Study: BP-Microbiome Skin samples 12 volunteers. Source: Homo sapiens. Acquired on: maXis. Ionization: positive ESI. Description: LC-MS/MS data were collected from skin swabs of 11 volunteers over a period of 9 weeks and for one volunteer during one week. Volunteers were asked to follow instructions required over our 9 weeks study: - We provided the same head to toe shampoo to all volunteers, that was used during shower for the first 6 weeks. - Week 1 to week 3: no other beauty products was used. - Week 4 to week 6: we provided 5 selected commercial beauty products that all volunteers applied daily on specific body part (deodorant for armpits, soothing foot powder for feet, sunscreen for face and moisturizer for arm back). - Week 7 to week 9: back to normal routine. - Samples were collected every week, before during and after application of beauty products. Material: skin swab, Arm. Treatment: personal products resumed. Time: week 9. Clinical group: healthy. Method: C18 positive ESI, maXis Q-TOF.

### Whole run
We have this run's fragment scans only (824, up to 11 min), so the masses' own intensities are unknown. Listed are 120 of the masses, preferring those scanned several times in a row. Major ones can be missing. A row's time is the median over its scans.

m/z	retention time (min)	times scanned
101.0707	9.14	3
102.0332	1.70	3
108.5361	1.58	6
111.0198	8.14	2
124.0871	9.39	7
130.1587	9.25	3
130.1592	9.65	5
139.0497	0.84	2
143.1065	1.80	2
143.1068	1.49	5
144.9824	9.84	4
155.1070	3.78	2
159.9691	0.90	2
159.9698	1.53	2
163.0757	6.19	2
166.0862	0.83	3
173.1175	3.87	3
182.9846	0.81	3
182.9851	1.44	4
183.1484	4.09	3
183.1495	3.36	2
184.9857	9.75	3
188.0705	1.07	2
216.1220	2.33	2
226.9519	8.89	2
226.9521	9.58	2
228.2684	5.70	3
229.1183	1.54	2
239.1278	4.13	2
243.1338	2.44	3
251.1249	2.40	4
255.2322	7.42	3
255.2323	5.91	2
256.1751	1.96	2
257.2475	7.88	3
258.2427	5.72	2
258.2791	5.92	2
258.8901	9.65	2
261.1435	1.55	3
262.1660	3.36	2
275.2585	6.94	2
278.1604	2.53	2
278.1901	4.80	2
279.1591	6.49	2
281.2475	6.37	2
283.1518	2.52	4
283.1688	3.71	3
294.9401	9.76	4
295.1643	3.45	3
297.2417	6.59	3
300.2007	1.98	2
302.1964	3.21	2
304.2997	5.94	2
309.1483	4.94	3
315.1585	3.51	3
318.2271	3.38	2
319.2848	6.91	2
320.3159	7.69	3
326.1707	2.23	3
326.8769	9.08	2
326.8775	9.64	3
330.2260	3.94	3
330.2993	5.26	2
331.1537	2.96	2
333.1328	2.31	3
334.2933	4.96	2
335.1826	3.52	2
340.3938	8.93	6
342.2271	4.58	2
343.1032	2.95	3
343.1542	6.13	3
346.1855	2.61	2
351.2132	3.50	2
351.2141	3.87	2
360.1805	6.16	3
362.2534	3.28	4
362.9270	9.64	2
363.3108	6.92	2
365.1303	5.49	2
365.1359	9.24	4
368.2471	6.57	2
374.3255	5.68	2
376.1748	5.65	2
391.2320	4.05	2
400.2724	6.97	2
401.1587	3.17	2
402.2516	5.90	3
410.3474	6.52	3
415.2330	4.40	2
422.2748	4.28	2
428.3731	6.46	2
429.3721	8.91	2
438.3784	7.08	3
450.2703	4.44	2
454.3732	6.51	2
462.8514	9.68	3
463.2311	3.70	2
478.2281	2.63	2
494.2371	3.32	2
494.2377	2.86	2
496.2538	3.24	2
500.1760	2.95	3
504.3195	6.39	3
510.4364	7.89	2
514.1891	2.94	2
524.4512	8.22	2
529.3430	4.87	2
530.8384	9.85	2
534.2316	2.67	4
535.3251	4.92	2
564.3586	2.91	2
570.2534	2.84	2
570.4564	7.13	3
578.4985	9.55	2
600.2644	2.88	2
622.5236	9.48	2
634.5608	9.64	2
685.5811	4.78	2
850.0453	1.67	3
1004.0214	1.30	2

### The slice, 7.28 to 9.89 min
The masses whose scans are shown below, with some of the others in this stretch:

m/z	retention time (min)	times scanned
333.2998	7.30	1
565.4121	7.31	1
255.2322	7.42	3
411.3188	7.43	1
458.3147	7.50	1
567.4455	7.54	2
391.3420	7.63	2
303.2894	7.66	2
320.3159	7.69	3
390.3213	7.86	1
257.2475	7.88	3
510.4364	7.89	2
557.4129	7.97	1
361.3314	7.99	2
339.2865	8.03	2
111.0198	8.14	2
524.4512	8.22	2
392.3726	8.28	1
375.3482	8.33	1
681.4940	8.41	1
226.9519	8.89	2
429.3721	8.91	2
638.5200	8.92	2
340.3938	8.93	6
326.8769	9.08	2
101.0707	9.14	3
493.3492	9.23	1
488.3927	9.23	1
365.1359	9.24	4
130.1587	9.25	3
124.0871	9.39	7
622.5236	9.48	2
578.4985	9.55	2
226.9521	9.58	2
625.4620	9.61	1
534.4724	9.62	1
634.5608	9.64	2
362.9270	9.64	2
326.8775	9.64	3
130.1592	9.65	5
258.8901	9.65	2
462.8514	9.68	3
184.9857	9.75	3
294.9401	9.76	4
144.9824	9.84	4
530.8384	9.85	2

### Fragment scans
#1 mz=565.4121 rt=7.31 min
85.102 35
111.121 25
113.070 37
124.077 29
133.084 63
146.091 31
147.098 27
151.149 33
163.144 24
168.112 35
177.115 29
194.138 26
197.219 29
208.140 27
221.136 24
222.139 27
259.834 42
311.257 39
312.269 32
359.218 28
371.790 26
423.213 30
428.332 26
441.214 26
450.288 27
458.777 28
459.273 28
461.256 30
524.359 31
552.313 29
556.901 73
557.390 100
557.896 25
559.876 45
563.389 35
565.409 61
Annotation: By mass alone: 146.091 C5H12N3O2+, 85.102 C6H13+. No confident formula. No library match.

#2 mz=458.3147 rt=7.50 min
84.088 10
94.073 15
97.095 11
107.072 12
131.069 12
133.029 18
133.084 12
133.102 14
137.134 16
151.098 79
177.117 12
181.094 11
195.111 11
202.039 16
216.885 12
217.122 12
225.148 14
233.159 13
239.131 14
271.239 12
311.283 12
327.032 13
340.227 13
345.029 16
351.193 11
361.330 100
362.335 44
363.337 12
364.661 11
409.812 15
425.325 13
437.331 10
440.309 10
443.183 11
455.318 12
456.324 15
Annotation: By mass alone: 133.102 C10H13+. No confident formula. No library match.

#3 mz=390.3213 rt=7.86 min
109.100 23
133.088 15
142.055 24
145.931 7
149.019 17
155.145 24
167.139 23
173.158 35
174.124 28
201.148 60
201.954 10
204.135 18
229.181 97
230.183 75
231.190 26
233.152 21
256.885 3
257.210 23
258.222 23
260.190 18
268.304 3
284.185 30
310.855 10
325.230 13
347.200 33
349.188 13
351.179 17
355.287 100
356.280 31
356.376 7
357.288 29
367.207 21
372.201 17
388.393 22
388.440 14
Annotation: Best ion formula, uncertain: C21H44NO5+.

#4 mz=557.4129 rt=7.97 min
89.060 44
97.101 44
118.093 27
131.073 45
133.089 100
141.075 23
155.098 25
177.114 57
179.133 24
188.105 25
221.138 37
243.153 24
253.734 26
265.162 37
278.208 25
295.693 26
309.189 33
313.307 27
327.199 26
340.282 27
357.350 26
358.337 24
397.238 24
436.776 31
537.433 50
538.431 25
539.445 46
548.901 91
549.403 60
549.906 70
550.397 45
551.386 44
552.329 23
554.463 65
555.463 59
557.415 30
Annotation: By mass alone: 97.101 C7H13+, 89.060 C4H9O2+. No confident formula. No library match.

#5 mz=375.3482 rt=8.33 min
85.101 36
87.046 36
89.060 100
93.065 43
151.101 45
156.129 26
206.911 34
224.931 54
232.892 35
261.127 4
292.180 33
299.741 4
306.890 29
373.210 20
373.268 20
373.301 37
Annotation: Best ion formula, uncertain: C22H47O4+. A better scan would help confirm this. Some main peaks are unassigned, so the spectrum may be mixed.

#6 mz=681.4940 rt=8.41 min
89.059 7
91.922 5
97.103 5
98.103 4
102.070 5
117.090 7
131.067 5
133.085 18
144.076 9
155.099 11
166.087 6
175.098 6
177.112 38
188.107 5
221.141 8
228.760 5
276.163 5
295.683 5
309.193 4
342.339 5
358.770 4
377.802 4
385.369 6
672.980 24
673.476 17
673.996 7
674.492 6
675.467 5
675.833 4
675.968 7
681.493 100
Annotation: By mass alone: 144.076 C5H10N3O2+, 89.059 C4H9O2+. No confident formula. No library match.

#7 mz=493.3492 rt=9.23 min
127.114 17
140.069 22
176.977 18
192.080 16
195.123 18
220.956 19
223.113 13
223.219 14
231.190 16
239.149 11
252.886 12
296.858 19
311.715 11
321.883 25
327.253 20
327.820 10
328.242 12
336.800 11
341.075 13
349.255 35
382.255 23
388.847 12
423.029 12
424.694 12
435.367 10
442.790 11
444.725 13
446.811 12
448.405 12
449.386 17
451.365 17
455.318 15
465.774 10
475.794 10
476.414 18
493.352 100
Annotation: Best ion formula, uncertain: C27H50NaO6+. Another ion of the same compound would help confirm this. Some main peaks are unassigned, so the spectrum may be mixed.

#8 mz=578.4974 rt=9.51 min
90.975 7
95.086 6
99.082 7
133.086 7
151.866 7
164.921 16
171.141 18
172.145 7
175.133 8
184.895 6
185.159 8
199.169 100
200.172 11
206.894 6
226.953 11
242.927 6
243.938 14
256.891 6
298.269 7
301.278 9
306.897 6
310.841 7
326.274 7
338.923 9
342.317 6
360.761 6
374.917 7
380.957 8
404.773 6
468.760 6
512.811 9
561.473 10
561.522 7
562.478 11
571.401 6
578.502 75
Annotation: By mass alone: 99.082 C6H11O+, 95.086 C7H11+. Tentative formulas, best first: C32H68NO7+, score 0.15. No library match.

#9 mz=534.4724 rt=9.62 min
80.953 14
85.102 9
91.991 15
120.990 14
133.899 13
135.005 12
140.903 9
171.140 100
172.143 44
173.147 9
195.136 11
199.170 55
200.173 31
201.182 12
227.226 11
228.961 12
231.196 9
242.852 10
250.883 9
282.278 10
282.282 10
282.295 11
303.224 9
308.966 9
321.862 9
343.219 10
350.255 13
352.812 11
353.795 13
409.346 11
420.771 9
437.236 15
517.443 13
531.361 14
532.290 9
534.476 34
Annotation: Precursor loses NH3 to 517.443. By mass alone: 85.102 C6H13+. No confident formula. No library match.

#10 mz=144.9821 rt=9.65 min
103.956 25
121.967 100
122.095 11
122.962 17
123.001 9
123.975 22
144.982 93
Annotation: Best ion formula, uncertain: C5H2N2NaS+. A better scan would help confirm this. Some main peaks are unassigned, so the spectrum may be mixed.

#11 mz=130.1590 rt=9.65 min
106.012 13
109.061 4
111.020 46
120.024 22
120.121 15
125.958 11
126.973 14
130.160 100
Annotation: Best ion formula, uncertain: C8H20N+. A better scan would help confirm this. Some main peaks are unassigned, so the spectrum may be mixed.

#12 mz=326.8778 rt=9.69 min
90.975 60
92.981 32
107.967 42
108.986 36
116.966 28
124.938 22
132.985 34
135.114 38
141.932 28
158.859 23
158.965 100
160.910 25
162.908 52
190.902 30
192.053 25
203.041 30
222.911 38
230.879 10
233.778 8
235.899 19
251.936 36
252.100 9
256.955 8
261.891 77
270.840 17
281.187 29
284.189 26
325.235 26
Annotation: Likely inorganic or metal-containing ion. A better scan would help confirm this. Confidence 0.76.

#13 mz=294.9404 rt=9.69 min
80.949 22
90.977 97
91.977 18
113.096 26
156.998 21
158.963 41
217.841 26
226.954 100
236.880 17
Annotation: Likely salt cluster ion. Confidence 0.97.

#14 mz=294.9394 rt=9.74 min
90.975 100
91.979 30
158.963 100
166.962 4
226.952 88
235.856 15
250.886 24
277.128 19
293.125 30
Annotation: Likely salt cluster ion. Confidence 0.97.

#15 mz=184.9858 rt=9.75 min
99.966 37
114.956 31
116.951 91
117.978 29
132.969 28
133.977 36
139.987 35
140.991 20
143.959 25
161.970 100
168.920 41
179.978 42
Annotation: Likely inorganic or metal-containing ion. A better scan would help confirm this. Confidence 0.78.

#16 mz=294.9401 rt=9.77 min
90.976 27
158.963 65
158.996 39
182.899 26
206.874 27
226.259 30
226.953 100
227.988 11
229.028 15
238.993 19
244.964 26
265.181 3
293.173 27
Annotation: Likely salt cluster ion. A better scan would help confirm this. Confidence 0.78.

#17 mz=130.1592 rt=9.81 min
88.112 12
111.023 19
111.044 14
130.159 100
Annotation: Best ion formula, uncertain: C8H20N+.

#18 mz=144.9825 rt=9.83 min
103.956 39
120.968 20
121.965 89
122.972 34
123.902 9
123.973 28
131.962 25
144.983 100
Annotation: Best ion formula, uncertain: C5H2N2NaS+. A better scan would help confirm this. Some main peaks are unassigned, so the spectrum may be mixed.

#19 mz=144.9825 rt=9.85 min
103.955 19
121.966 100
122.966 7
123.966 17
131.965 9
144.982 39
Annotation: Likely inorganic or metal-containing ion. Confidence 0.80.

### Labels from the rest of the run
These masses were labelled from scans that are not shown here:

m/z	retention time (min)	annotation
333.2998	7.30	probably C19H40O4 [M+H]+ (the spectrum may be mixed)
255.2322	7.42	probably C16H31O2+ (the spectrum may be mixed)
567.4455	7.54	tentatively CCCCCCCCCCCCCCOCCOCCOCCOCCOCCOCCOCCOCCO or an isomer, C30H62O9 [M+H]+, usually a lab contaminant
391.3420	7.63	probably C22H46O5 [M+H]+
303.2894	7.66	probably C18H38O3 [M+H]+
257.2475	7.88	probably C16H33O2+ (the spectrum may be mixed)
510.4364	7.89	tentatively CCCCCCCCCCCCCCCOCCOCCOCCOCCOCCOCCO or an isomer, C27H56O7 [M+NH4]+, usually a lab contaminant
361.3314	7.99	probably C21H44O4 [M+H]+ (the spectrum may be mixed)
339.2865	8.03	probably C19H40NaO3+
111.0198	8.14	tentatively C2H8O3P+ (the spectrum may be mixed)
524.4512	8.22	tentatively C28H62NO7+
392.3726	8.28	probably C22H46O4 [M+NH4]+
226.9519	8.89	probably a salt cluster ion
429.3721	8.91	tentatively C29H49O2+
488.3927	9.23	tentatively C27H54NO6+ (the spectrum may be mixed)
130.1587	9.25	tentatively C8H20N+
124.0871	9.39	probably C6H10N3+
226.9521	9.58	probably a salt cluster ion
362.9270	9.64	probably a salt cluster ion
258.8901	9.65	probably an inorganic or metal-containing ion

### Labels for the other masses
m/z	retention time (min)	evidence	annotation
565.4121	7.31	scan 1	unassigned
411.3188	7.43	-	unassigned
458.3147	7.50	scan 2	unassigned
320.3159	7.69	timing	probably [M+NH4]+ of the molecule that gives 303.2894 (C18H38O3)
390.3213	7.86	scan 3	tentatively C21H44NO5+
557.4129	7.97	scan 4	unassigned
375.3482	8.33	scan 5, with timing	probably [M+H]+ of the molecule that gives 392.3726 (C22H46O4)
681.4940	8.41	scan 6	unassigned
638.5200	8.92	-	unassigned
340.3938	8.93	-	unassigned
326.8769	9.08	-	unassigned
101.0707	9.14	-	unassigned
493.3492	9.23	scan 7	tentatively C27H50NaO6+ (the spectrum may be mixed)
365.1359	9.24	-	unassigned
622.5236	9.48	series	probably an ethoxylated polymer, in a series with steps of C2H4O
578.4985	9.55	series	probably an ethoxylated polymer, in a series with steps of C2H4O
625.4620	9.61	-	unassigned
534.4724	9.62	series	probably an ethoxylated polymer, in a series with steps of C2H4O
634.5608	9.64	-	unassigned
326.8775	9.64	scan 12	probably an inorganic or metal-containing ion
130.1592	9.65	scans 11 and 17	tentatively C8H20N+ (the spectrum may be mixed)
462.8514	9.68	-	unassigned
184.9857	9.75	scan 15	probably an inorganic or metal-containing ion
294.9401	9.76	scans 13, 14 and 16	probably a salt cluster ion
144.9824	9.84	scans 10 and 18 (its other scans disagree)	tentatively C5H2N2NaS+ (the spectrum may be mixed)
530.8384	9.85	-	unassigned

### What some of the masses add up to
- At 7.66 min, 2 masses probably come from one molecule, C18H38O3: 303.2894 [M+H]+ and 320.3159 [M+NH4]+.
- At 8.28 min, 2 masses probably come from one molecule, C22H46O4: 392.3726 [M+NH4]+ and 375.3482 [M+H]+.